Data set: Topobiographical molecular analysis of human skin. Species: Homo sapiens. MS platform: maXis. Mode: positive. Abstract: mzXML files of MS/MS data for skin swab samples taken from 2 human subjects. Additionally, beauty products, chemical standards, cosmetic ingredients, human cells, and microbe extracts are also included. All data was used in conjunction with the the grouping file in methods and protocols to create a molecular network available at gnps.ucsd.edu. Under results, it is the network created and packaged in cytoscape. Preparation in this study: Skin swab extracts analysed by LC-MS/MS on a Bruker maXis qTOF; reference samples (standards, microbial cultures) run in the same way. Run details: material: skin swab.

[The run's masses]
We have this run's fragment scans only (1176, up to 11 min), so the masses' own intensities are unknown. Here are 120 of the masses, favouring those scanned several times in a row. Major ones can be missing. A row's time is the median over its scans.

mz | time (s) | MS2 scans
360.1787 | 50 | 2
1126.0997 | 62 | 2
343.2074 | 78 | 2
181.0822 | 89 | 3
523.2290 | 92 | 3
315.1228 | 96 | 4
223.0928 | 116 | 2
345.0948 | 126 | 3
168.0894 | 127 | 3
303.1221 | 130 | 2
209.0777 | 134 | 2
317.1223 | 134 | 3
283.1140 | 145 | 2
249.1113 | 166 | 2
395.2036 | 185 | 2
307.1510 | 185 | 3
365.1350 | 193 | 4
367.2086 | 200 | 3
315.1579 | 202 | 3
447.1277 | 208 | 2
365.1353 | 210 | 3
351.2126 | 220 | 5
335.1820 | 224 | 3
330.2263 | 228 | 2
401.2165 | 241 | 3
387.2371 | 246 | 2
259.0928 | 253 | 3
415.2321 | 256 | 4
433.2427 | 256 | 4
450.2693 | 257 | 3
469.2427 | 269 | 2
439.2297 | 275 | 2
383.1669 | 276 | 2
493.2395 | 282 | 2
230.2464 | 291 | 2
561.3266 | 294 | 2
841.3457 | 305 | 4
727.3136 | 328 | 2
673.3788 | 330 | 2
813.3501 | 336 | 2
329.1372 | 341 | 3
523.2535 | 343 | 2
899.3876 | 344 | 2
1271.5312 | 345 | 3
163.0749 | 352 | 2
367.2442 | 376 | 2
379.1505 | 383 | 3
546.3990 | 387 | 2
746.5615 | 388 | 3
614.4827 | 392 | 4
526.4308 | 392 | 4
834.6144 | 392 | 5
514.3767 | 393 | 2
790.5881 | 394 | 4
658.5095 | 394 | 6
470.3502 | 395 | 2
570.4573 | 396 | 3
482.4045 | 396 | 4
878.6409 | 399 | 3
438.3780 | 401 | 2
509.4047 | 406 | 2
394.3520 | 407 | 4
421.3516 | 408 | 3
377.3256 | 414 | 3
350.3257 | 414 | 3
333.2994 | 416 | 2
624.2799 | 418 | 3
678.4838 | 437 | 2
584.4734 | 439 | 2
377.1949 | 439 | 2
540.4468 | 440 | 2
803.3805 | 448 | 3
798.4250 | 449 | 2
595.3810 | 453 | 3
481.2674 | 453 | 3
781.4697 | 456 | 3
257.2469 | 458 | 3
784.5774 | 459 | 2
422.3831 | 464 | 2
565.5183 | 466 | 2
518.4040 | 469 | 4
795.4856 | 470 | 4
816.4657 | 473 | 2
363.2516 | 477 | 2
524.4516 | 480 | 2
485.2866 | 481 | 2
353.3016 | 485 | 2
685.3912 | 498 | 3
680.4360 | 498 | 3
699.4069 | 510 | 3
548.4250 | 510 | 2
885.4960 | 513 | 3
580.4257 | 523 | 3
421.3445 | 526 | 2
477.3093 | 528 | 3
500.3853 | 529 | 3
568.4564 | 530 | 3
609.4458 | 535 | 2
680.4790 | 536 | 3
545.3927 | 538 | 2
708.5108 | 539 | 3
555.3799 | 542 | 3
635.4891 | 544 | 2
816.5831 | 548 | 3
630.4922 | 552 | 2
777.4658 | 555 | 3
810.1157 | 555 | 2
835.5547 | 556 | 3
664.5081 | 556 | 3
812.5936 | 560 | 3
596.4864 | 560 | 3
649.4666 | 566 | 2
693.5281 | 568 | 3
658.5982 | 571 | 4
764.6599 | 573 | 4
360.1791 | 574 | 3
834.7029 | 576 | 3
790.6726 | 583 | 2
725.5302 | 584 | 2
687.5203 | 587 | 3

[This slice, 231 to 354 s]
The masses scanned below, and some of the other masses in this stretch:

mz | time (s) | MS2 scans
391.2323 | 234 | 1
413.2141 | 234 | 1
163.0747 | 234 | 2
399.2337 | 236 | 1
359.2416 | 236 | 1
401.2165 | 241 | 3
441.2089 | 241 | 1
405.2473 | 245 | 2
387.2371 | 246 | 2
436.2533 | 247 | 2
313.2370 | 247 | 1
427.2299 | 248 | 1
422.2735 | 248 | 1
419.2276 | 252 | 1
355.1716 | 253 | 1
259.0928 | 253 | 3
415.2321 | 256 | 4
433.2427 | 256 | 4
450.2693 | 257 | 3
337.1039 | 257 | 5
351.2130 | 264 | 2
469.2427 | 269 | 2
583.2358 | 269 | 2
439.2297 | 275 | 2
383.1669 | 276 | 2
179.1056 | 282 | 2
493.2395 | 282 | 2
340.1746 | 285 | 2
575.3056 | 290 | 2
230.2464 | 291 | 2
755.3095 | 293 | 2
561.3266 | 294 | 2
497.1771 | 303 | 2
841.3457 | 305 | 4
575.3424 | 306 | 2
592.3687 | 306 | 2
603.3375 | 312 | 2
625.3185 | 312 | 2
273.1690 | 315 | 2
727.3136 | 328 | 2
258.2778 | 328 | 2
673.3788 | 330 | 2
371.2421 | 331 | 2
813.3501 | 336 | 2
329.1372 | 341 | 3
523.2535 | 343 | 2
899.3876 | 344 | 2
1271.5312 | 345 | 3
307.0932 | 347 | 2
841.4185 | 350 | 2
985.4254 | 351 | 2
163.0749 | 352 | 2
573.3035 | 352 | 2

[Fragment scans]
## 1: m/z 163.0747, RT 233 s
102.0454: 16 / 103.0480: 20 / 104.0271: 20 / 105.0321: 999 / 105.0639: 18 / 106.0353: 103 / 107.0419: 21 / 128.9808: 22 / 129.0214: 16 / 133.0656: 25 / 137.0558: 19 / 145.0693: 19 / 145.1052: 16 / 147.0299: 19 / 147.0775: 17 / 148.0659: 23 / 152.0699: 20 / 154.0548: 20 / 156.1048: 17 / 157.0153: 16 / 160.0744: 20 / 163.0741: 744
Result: Ion formula C10H11O2+; adduct and structure open. This scan alone may not settle the call.
Candidates for C10H10O2 [M+H]+, with the chance of each: 0.40 Benzoylacetone, CC(=O)CC(=O)c1ccccc1; 0.11 Allyl benzoate, C=CCOC(=O)c1ccccc1; 0.49 other

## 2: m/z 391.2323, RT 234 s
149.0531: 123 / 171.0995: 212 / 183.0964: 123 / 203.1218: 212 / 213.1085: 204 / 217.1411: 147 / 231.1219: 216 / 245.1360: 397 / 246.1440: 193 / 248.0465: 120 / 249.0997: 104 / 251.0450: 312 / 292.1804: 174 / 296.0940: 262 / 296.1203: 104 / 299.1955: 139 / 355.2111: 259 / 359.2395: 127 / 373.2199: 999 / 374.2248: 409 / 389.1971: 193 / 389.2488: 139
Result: Tentative composition C19H35O8+.

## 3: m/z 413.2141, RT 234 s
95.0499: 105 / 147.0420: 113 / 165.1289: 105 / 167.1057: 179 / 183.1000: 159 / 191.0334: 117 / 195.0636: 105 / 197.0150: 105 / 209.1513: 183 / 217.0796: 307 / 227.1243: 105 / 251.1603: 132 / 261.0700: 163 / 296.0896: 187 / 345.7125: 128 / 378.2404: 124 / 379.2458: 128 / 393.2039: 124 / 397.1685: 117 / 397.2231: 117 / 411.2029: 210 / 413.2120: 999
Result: Ion formula C19H34NaO8+; adduct and structure open. This ion alone may not settle the call.

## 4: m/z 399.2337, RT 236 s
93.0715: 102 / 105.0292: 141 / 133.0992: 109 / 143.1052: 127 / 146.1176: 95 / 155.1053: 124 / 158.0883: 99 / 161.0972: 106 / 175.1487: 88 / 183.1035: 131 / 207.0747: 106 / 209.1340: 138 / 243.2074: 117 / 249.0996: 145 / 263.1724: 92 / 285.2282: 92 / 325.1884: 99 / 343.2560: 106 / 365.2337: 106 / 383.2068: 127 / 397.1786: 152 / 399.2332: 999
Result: Ion formula C19H36NaO7+; adduct and structure open. This ion alone may not settle the call.

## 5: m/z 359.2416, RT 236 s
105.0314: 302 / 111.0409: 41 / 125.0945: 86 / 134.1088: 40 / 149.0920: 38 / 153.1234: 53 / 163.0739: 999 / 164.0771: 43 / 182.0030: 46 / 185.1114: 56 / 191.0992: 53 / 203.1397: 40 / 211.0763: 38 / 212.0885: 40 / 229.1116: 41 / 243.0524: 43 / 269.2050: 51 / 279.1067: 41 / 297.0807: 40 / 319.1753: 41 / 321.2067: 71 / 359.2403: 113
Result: Tentative composition C19H35O6+. This ion alone may not settle the call.

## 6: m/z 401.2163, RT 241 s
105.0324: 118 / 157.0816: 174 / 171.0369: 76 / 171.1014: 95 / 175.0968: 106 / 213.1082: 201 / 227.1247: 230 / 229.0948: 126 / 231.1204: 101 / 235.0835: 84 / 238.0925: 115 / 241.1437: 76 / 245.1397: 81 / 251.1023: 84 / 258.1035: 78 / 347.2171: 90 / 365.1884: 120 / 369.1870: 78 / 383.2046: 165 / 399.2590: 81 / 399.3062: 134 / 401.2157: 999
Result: Tentative composition C20H33O8+. This scan alone may not settle the call.

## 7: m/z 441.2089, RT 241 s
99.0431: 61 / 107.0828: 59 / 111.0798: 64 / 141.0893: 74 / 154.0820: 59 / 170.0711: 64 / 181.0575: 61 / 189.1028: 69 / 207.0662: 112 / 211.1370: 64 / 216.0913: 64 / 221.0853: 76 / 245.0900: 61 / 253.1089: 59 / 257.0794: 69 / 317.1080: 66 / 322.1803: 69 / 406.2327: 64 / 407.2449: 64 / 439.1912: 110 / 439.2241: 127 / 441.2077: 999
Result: Tentative composition C20H34NaO9+. This ion alone may not settle the call.

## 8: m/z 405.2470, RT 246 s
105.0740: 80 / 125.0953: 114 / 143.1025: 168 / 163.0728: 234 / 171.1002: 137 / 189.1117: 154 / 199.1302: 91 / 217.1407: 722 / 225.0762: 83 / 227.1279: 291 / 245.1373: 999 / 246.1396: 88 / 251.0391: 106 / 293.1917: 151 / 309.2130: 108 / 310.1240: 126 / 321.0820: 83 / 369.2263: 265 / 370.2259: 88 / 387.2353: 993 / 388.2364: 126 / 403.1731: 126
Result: Fragments: 387.2353 C20H35O7+, 369.2263 C20H33O6+, 245.1373 C12H21O5+, 227.1279 C12H19O4+, 217.1407 C11H21O4+, 163.0728 C10H11O2+. Tentative composition C20H37O8+.

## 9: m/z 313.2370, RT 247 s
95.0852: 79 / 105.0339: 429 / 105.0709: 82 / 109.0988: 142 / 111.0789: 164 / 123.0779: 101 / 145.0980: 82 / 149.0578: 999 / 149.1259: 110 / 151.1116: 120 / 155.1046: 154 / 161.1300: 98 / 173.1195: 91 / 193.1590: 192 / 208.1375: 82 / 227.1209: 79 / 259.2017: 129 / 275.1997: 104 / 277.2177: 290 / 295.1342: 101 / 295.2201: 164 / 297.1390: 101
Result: Tentative composition C18H33O4+. This scan alone may not settle the call.

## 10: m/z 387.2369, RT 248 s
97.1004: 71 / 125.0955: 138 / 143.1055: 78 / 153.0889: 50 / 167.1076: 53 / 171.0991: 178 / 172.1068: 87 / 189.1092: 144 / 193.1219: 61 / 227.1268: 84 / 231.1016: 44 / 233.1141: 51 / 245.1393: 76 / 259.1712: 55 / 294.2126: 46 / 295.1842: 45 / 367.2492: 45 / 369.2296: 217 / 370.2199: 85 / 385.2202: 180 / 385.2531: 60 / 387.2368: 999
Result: Ion formula C20H35O7+; adduct and structure open. This ion alone may not settle the call.

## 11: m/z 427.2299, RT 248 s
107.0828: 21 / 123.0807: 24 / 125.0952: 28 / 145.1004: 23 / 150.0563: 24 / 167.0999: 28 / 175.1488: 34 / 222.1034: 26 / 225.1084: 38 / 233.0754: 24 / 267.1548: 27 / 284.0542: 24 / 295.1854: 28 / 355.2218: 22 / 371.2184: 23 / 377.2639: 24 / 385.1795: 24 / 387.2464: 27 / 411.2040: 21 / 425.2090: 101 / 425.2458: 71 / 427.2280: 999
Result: Ion formula C20H36NaO8+; adduct and structure open. This ion alone may not settle the call.

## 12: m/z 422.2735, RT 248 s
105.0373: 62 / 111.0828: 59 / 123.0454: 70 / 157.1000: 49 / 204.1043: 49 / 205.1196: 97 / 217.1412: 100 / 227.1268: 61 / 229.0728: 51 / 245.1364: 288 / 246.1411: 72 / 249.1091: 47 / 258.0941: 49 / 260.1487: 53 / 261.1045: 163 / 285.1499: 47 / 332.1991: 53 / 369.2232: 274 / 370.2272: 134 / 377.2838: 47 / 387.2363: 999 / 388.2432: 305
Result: Assigned ions: 388.2432 C20H35FNO5+, 387.2363 C21H33F2O4+, 369.2232 C21H31F2O3+, 245.1364 C12H21O5+, 205.1196 C13H17O2+, 123.0454 C4H8FO3+. Tentative composition C21H38F2NO5+.

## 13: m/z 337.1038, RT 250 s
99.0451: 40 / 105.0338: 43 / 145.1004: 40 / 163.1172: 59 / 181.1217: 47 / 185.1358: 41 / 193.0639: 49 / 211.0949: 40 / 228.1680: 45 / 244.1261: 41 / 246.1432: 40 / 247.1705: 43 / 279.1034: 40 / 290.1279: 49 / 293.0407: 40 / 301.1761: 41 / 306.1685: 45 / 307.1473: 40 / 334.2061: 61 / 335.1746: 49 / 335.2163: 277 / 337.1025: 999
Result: Tentative composition C18H18NaO5+. This ion alone may not settle the call.

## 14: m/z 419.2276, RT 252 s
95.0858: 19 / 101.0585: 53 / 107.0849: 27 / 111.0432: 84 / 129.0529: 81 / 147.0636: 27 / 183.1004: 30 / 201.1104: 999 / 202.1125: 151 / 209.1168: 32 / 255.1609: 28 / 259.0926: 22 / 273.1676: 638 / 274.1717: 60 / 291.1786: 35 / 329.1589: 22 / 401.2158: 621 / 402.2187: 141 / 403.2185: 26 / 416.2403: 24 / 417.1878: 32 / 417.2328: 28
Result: Peaks explained: 273.1676 C14H25O5+, 201.1104 C10H17O4+. Tentatively (AA-BD)2 linear, O=C(O)CCCCC(=O)OCCCCOC(=O)CCCCC(=O)OCCCCO (C20H34O9, [M+H]+).
Candidates for C20H34O9 [M+H]+, with the chance of each: 0.63 (AA-BD)2 linear, O=C(O)CCCCC(=O)OCCCCOC(=O)CCCCC(=O)OCCCCO; 0.37 other

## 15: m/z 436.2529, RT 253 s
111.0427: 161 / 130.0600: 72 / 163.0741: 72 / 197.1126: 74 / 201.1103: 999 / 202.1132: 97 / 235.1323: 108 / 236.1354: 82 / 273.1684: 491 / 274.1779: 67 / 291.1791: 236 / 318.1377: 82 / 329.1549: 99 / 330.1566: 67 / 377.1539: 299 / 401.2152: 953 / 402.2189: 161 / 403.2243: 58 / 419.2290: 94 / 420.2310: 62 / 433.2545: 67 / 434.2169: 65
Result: Assigned product ions: 401.2152 C20H33O8+, 291.1791 C14H27O6+, 273.1684 C14H25O5+, 201.1103 C10H17O4+. Tentatively (AA-BD)2 linear, O=C(O)CCCCC(=O)OCCCCOC(=O)CCCCC(=O)OCCCCO (C20H34O9, [M+NH4]+).
Candidates for C20H34O9 [M+NH4]+, with the chance of each: 0.57 (AA-BD)2 linear, O=C(O)CCCCC(=O)OCCCCOC(=O)CCCCC(=O)OCCCCO; 0.43 other

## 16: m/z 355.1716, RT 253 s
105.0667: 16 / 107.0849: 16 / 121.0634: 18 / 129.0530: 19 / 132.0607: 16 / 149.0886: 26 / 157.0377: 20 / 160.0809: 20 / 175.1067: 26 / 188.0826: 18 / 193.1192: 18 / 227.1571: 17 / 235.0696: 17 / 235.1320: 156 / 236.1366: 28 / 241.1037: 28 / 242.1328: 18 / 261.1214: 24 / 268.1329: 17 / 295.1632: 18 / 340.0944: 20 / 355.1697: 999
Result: C16H28NaO7+; most likely C16H28O7 as [M+Na]+. No structure assigned. This ion alone may not settle the call.

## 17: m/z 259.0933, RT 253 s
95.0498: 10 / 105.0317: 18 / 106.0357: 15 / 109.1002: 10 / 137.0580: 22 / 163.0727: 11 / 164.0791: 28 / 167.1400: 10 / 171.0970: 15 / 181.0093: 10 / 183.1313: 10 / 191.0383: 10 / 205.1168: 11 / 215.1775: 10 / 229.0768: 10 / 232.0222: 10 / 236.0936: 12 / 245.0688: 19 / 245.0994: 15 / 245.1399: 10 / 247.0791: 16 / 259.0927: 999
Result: Ion formula C13H16NaO4+; adduct and structure open. This ion alone may not settle the call.

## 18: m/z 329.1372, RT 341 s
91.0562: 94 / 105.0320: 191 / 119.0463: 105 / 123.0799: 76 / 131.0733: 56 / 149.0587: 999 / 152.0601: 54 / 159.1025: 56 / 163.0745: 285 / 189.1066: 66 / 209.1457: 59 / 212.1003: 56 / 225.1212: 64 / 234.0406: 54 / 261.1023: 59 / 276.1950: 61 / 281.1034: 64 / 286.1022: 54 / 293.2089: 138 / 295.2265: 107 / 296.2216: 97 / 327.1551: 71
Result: Assigned ions: 163.0745 C10H11O2+, 149.0587 C9H9O2+. C19H21O5+; most likely C19H20O5 as [M+H]+. No structure assigned.

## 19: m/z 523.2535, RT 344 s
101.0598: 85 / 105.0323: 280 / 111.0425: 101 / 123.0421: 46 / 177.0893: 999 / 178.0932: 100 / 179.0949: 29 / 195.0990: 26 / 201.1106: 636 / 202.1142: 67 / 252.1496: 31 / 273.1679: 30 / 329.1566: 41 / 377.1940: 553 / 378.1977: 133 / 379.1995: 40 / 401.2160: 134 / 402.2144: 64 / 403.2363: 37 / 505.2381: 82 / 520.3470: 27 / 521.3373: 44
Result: Peaks explained: 377.1940 C21H29O6+, 201.1106 C10H17O4+, 177.0893 C11H13O2+. Tentative composition C27H39O10+.

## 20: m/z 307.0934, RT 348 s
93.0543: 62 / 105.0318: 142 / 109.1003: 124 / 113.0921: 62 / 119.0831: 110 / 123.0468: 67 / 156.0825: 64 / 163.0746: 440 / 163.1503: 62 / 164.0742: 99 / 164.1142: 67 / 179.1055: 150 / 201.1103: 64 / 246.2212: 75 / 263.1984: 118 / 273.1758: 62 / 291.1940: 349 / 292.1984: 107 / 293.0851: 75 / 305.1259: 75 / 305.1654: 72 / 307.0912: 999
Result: Assigned product ions: 163.0746 C10H11O2+, 93.0543 C3H9O3+. Tentative composition C17H16NaO4+.

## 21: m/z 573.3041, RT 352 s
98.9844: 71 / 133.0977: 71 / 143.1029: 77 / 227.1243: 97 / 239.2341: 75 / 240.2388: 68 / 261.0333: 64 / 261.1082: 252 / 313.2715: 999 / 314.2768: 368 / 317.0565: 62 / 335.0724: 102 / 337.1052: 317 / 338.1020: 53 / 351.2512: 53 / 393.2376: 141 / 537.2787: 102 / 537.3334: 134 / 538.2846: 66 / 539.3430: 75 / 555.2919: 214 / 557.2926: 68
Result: Assigned product ions: 555.2919 C25H48O11P+, 537.2787 C25H46O10P+, 393.2376 C19H38O6P+, 335.0724 C9H20O11P+, 313.2715 C19H37O3+, 227.1243 C12H19O4+. Likely the lipid LPI 16:0 (C25H49O12P, [M+H]+).

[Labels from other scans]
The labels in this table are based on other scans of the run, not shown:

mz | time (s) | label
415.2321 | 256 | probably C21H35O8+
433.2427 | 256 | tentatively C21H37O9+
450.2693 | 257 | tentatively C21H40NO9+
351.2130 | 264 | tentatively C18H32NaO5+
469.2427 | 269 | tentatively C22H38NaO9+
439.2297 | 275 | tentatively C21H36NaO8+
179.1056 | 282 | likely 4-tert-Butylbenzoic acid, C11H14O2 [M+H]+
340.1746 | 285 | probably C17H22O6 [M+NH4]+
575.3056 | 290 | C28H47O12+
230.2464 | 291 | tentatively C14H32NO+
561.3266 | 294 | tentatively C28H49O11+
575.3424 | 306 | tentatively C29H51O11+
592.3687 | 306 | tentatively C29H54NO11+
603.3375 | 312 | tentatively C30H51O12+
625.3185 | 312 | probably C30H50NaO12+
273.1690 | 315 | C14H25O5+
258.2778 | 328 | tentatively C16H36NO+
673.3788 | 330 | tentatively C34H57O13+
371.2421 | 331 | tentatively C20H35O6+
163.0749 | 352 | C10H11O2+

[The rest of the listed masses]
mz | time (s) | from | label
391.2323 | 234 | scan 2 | tentatively C19H35O8+
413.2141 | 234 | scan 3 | probably C19H34NaO8+
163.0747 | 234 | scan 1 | probably C10H11O2+
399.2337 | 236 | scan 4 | probably C19H36NaO7+
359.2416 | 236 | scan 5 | tentatively C19H35O6+
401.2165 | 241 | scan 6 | tentatively C20H33O8+
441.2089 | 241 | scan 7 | tentatively C20H34NaO9+
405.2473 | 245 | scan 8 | tentatively C20H37O8+
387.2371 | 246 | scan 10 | probably C20H35O7+
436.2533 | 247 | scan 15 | tentatively (AA-BD)2 linear, C20H34O9 [M+NH4]+, usually a lab contaminant
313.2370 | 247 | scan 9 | tentatively C18H33O4+
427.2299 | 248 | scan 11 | probably C20H36NaO8+
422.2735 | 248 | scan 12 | tentatively C21H38F2NO5+
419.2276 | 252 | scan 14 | tentatively (AA-BD)2 linear, C20H34O9 [M+H]+, usually a lab contaminant
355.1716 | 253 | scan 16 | probably C16H28O7 [M+Na]+
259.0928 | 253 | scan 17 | probably C13H16NaO4+
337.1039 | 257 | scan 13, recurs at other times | tentatively C18H18NaO5+ (perhaps background, or a peak's tail)
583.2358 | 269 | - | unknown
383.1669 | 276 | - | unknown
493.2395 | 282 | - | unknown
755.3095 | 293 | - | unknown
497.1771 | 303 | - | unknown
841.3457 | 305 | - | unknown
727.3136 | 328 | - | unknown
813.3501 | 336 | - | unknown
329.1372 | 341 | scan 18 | probably C19H20O5 [M+H]+
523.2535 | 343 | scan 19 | tentatively C27H39O10+
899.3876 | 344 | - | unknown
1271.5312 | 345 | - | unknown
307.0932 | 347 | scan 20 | tentatively C17H16NaO4+
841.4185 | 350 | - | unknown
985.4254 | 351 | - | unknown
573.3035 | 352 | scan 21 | likely LPI 16:0, C25H49O12P [M+H]+